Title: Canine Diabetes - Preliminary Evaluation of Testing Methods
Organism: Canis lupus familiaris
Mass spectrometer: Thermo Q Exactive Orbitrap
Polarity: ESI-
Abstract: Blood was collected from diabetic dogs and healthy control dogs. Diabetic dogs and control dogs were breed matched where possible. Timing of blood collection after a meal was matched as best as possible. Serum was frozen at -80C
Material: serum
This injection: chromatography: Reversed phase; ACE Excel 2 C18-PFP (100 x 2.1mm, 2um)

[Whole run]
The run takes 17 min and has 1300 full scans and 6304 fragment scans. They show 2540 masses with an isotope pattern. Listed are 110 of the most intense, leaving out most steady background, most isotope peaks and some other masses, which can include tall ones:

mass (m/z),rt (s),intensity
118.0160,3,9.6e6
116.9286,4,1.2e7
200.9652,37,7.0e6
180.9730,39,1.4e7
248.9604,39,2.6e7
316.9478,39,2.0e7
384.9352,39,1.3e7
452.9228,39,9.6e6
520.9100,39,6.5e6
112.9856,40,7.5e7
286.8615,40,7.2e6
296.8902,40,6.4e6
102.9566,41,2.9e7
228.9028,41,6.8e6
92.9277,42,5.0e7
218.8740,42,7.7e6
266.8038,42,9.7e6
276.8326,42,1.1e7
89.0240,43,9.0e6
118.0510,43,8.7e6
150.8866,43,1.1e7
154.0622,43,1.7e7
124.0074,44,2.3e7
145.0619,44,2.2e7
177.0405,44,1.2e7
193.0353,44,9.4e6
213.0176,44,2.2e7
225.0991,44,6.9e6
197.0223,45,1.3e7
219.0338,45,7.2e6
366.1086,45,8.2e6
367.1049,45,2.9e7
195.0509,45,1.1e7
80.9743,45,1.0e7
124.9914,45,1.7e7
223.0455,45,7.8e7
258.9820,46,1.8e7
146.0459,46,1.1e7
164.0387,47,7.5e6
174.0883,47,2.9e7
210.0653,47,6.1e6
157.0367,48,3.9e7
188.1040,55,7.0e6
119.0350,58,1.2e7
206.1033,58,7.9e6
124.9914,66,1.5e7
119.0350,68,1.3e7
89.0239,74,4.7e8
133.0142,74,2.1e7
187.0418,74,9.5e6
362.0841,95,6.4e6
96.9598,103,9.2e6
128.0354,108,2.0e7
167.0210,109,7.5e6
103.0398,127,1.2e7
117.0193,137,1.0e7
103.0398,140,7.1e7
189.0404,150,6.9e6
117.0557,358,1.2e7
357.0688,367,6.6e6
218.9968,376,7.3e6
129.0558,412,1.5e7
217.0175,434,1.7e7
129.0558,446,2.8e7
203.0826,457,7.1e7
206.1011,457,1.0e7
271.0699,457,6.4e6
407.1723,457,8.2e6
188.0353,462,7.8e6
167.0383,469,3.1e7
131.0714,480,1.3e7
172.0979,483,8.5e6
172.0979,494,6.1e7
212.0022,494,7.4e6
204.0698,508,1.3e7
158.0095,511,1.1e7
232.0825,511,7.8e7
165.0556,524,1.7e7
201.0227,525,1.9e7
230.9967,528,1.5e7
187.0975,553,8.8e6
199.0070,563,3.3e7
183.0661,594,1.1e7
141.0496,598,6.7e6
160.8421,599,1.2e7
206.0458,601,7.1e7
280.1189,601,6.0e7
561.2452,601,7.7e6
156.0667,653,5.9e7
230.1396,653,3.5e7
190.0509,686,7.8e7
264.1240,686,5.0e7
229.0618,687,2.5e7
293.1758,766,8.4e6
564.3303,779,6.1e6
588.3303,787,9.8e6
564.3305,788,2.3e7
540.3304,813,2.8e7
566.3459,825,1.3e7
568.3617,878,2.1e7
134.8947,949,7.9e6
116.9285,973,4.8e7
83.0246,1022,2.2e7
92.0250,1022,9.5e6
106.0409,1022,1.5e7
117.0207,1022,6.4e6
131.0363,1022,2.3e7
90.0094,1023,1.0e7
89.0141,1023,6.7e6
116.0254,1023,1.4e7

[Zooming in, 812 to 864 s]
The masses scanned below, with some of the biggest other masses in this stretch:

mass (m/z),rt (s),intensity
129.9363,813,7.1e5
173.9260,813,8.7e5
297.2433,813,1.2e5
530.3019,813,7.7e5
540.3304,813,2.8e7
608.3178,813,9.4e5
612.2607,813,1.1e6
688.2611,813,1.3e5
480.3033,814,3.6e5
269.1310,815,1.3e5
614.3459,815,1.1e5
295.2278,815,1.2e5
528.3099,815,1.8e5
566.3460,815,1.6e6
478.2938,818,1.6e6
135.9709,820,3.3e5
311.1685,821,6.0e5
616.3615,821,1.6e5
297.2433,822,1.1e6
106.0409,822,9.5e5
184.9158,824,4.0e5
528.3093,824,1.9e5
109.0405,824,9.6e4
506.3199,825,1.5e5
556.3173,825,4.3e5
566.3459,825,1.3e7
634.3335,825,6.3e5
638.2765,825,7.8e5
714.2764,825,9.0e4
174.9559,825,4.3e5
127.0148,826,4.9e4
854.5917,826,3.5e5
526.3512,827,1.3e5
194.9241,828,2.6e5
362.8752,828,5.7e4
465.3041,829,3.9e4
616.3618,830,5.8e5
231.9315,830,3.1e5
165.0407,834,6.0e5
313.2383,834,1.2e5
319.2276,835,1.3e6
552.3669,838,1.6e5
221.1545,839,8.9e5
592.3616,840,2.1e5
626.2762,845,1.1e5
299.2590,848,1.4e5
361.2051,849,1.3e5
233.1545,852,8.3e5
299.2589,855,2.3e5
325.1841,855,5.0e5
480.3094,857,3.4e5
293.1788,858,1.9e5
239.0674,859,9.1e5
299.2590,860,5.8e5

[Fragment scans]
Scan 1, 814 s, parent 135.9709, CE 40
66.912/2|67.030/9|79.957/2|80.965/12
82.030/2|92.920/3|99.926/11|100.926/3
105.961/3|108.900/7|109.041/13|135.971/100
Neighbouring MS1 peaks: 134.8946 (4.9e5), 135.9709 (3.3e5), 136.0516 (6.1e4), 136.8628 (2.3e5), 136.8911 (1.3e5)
Likely formula C2H3NO4S ([M-H]-, ion C2H2NO4S-).

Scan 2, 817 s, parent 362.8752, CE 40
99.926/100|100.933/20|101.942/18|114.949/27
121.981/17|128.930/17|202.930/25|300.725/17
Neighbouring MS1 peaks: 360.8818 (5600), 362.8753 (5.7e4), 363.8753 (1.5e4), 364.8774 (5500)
Likely inorganic or metal-containing ion.

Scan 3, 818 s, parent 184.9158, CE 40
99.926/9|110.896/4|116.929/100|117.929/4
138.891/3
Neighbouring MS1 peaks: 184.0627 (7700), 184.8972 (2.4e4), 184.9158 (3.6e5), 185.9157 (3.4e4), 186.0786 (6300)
Likely inorganic or metal-containing ion.

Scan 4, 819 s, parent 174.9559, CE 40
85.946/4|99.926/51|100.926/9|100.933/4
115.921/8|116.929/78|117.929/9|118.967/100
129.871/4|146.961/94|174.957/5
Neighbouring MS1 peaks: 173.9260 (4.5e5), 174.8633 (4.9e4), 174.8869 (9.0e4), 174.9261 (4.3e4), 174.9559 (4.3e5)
Likely inorganic or metal-containing ion.

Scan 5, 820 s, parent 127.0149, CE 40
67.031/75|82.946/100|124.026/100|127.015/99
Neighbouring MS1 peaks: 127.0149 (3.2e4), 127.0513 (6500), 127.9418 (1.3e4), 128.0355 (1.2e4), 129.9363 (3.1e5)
Best ion formula, uncertain: C4H3N2O3-. A better scan would help confirm this. Some main peaks are unassigned, so the spectrum may be mixed.

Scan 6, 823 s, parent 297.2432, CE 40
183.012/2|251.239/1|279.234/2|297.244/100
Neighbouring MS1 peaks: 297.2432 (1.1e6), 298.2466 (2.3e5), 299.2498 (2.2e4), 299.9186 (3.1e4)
Ion formula C18H33O3-; adduct and structure open. Likely class: Fatty Acyls.
Peaks: 251.239 C17H31O- (loss of CH2O2); 279.234 C18H31O2- (loss of H2O); 297.244 precursor

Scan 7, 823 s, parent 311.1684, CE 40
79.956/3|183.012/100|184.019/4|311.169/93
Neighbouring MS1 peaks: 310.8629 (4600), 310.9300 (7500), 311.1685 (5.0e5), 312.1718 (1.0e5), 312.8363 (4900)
Likely formula C17H28O3S ([M-H]-, ion C17H27O3S-). Likely class: Benzene and substituted derivatives.
Possible structures for C17H28O3S [M-H]- (probability): 4-undecan-3-ylbenzenesulfonic acid, CCCCCCCCC(CC)c1ccc(S(=O)(=O)O)cc1 0.13; 4-undecan-6-ylbenzenesulfonic acid, CCCCCC(CCCCC)c1ccc(S(=O)(=O)O)cc1 0.11; C11-LAS, CCCCCCC(CCCC)c1ccc(S(=O)(=O)O)cc1 0.07; 4-undecan-2-ylbenzenesulfonic acid, CCCCCCCCCC(C)c1ccc(S(=O)(=O)O)cc1 0.07; not listed 0.62
Peaks: 183.012 C8H7O3S-; 311.169 precursor

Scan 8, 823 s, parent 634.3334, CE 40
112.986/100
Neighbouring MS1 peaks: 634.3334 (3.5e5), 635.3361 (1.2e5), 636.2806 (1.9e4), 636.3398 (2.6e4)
Ion formula C28H54NNaO11P-; adduct and structure open. Another ion of the same compound would help confirm this.
Peaks: 112.986 C2H2NaO4-

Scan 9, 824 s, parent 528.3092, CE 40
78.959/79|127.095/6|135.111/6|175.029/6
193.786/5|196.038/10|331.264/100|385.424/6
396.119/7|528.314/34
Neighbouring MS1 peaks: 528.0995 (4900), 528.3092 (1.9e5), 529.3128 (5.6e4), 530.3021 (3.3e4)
Lipid: LPE 22:4 (C27H48NO7P, [M-H]-).
Peaks: 78.959 O3P-; 196.038 C5H11NO5P-; 331.264 C22H35O2-; 528.314 precursor

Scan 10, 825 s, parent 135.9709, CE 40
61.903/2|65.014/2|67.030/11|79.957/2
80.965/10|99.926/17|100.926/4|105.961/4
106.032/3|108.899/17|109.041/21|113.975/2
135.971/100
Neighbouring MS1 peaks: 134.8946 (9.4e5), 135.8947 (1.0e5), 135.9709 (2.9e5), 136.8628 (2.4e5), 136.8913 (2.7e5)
Likely formula C2H3NO4S ([M-H]-, ion C2H2NO4S-).

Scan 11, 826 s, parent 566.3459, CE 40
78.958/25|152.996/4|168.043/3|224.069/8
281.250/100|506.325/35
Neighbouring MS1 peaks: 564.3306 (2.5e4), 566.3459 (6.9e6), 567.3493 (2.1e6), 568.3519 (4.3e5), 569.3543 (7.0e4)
[M+HCOO]- of LPC 18:1, C26H52NO7P (rule-based lipid annotation). The chain is known only by its carbons and double bonds.
Peaks: 78.958 O3P-; 152.996 C3H6O5P-; 224.069 C7H15NO5P-; 281.250 C18H33O2-; 506.325 C25H49NO7P- (loss of C2H4O2)

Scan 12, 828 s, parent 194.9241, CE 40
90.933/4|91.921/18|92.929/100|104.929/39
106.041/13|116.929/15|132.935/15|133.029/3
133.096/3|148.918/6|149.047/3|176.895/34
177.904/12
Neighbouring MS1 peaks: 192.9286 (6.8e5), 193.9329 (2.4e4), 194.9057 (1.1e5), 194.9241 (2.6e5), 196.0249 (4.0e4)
Likely inorganic or metal-containing ion.

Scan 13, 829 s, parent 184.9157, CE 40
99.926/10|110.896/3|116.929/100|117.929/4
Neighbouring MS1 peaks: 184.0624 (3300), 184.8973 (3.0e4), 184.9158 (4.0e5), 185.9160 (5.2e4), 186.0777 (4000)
Likely inorganic or metal-containing ion.

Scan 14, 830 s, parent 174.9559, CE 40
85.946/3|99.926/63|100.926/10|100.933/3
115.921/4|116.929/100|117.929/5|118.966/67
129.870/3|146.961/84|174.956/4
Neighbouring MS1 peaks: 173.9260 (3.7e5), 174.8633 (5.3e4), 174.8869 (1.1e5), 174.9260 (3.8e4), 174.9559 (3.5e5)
Likely inorganic or metal-containing ion.

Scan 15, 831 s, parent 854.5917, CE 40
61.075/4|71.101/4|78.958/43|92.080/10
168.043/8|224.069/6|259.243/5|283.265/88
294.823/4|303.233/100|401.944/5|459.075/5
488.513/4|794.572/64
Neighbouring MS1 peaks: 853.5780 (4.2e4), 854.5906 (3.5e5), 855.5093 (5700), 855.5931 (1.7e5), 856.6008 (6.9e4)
phosphatidylcholine; PC 18:0_20:4; C46H84NO8P; [M+HCOO]-.
Peaks: 78.958 O3P-; 168.043 C4H11NO4P-; 224.069 C7H15NO5P-; 259.243 C19H31-; 283.265 C18H35O2-; 303.233 C20H31O2-; 794.572 C45H81NO8P- (loss of C2H4O2)

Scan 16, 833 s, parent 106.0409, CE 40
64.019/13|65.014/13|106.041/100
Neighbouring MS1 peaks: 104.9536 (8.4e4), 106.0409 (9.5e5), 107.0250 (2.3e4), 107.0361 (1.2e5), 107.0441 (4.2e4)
Likely formula C5H5N3 ([M-H]-, ion C5H4N3-).
Possible structures for C5H5N3 [M-H]- (probability): 2-(1-aminoethylidene)propanedinitrile, CC(N)=C(C#N)C#N 0.06; CC(CC#N)=NC#N (in silico) 0.05; not listed 0.89
Peaks: 64.019 C4H2N- (loss of CH2N2); 65.014 C3HN2- (loss of C2H3N); 106.041 precursor

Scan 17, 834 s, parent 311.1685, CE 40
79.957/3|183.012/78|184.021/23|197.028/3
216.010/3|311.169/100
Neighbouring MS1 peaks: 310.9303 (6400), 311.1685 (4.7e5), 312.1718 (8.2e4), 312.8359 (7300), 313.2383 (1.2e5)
Likely formula C17H28O3S ([M-H]-, ion C17H27O3S-). Likely class: Benzene and substituted derivatives.
Possible structures for C17H28O3S [M-H]- (probability): 4-undecan-3-ylbenzenesulfonic acid, CCCCCCCCC(CC)c1ccc(S(=O)(=O)O)cc1 0.13; 4-undecan-6-ylbenzenesulfonic acid, CCCCCC(CCCCC)c1ccc(S(=O)(=O)O)cc1 0.11; C11-LAS, CCCCCCC(CCCC)c1ccc(S(=O)(=O)O)cc1 0.07; 4-undecan-2-ylbenzenesulfonic acid, CCCCCCCCCC(C)c1ccc(S(=O)(=O)O)cc1 0.07; not listed 0.62
Peaks: 183.012 C8H7O3S-; 184.021 C8H8O3S-•; 311.169 precursor

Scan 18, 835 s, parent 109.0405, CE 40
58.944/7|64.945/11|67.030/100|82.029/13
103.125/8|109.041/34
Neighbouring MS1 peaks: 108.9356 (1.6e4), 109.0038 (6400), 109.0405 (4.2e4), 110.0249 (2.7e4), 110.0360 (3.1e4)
Likely formula C5H6N2O ([M-H]-, ion C5H5N2O-).
Possible structures for C5H6N2O [M-H]- (probability): N-[(Z)-2-cyanoethenyl]acetamide, CC(=O)NC=CC#N 0.32; N-(1-cyanoethenyl)acetamide, C=C(C#N)NC(C)=O 0.12; 1-Acetylimidazole, CC(=O)n1ccnc1 0.04; not listed 0.52
Peaks: 67.030 C3H3N2- (loss of C2H2O); 82.029 C4H4NO- (loss of HCN); 109.041 precursor

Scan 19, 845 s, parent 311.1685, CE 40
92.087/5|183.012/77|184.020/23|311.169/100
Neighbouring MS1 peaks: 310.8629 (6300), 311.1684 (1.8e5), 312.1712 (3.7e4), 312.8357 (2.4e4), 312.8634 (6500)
Likely formula C17H28O3S ([M-H]-, ion C17H27O3S-). Likely class: Benzene and substituted derivatives.
Possible structures for C17H28O3S [M-H]- (probability): 4-undecan-3-ylbenzenesulfonic acid, CCCCCCCCC(CC)c1ccc(S(=O)(=O)O)cc1 0.13; 4-undecan-6-ylbenzenesulfonic acid, CCCCCC(CCCCC)c1ccc(S(=O)(=O)O)cc1 0.11; C11-LAS, CCCCCCC(CCCC)c1ccc(S(=O)(=O)O)cc1 0.07; 4-undecan-2-ylbenzenesulfonic acid, CCCCCCCCCC(C)c1ccc(S(=O)(=O)O)cc1 0.07; not listed 0.62
Peaks: 183.012 C8H7O3S-; 184.020 C8H8O3S-•; 311.169 precursor

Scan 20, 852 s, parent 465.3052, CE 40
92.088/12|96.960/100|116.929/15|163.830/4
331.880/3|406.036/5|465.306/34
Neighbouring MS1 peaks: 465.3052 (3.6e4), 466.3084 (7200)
[M-H]- of C27H46O4S; best candidate, uncertain: cholesterol sulfate, CC(C)CCCC(C)C1CCC2C3CC=C4CC(OS(=O)(=O)O)CCC4(C)C3CCC12C.
Possible structures for C27H46O4S [M-H]- (probability): cholesterol sulfate, CC(C)CCCC(C)C1CCC2C3CC=C4CC(OS(=O)(=O)O)CCC4(C)C3CCC12C 0.53; not listed 0.47
Peaks: 96.960 HO4S-; 465.306 precursor

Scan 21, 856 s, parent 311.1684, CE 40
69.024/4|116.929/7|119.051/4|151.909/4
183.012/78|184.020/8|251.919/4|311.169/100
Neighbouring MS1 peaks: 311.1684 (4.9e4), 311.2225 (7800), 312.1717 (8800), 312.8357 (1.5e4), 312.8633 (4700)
Likely formula C17H28O3S ([M-H]-, ion C17H27O3S-). Likely class: Benzene and substituted derivatives.
Possible structures for C17H28O3S [M-H]- (probability): 4-undecan-3-ylbenzenesulfonic acid, CCCCCCCCC(CC)c1ccc(S(=O)(=O)O)cc1 0.13; 4-undecan-6-ylbenzenesulfonic acid, CCCCCC(CCCCC)c1ccc(S(=O)(=O)O)cc1 0.11; C11-LAS, CCCCCCC(CCCC)c1ccc(S(=O)(=O)O)cc1 0.07; 4-undecan-2-ylbenzenesulfonic acid, CCCCCCCCCC(C)c1ccc(S(=O)(=O)O)cc1 0.07; not listed 0.62
Peaks: 119.051 C8H7O-; 183.012 C8H7O3S-; 184.020 C8H8O3S-•; 311.169 precursor

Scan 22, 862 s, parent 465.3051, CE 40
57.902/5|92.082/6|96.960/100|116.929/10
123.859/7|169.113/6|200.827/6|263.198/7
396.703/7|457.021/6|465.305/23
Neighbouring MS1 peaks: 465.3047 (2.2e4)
[M-H]- of C27H46O4S; best candidate, uncertain: cholesterol sulfate, CC(C)CCCC(C)C1CCC2C3CC=C4CC(OS(=O)(=O)O)CCC4(C)C3CCC12C.
Possible structures for C27H46O4S [M-H]- (probability): cholesterol sulfate, CC(C)CCCC(C)C1CCC2C3CC=C4CC(OS(=O)(=O)O)CCC4(C)C3CCC12C 0.53; not listed 0.47
Peaks: 96.960 HO4S-; 465.305 precursor

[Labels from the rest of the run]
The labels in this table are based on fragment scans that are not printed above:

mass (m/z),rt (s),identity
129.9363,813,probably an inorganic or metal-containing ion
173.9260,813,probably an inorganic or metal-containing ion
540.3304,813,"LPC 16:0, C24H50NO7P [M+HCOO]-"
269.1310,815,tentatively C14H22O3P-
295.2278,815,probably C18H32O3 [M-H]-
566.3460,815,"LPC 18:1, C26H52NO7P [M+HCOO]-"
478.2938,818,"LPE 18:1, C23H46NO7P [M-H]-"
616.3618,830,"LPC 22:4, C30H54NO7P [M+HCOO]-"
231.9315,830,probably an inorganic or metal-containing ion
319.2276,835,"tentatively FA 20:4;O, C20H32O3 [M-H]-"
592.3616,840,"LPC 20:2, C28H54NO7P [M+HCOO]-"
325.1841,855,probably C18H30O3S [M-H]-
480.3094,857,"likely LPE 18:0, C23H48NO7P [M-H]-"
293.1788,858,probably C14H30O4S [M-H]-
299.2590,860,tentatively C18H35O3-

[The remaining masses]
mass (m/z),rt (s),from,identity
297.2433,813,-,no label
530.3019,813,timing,probably [M+Cl]- of the molecule that gives 540.3304 (LPC 16:0)
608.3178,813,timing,probably [M+HCOO+HCOONa]- of the molecule that gives 540.3304 (LPC 16:0)
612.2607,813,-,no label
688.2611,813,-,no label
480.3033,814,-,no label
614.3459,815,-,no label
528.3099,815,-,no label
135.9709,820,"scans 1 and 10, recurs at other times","probably C2H3NO4S [M-H]- (perhaps background, or a peak's tail)"
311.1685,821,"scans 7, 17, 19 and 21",probably C17H28O3S [M-H]-
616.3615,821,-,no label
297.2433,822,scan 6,C18H33O3-
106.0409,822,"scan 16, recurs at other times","probably C5H5N3 [M-H]- (perhaps background, or a peak's tail)"
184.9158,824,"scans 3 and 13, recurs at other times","probably an inorganic or metal-containing ion (perhaps background, or a peak's tail)"
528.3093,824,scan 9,"LPE 22:4, C27H48NO7P [M-H]-"
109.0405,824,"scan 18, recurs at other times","probably C5H6N2O [M-H]- (perhaps background, or a peak's tail)"
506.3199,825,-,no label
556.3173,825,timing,probably [M+Cl]- of the molecule that gives 566.3459 (LPC 18:1)
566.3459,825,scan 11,"LPC 18:1, C26H52NO7P [M+HCOO]-"
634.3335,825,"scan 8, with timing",probably [M+HCOO+HCOONa]- of the molecule that gives 566.3459 (LPC 18:1)
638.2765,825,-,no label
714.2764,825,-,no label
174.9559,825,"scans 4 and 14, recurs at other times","probably an inorganic or metal-containing ion (perhaps background, or a peak's tail)"
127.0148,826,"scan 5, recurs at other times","tentatively C4H3N2O3- (the spectrum may be mixed) (perhaps background, or a peak's tail)"
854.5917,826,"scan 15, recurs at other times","PC 18:0_20:4, C46H84NO8P [M+HCOO]- (perhaps background, or a peak's tail)"
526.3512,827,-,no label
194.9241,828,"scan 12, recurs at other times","probably an inorganic or metal-containing ion (perhaps background, or a peak's tail)"
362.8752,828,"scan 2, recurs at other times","probably an inorganic or metal-containing ion (perhaps background, or a peak's tail)"
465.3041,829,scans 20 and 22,"tentatively cholesterol sulfate, C27H46O4S [M-H]-"
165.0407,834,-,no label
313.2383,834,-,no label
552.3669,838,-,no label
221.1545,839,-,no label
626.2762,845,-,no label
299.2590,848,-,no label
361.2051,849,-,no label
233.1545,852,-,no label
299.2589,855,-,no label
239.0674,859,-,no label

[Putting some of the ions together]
- At 813 s, 3 masses probably come from one molecule, LPC 16:0 (C24H50NO7P): 540.3304 [M+HCOO]-, 530.3019 [M+Cl]- and 608.3178 [M+HCOO+HCOONa]-.
- At 825 s, 3 masses probably come from one molecule, LPC 18:1 (C26H52NO7P): 566.3459 [M+HCOO]-, 556.3173 [M+Cl]- and 634.3335 [M+HCOO+HCOONa]-.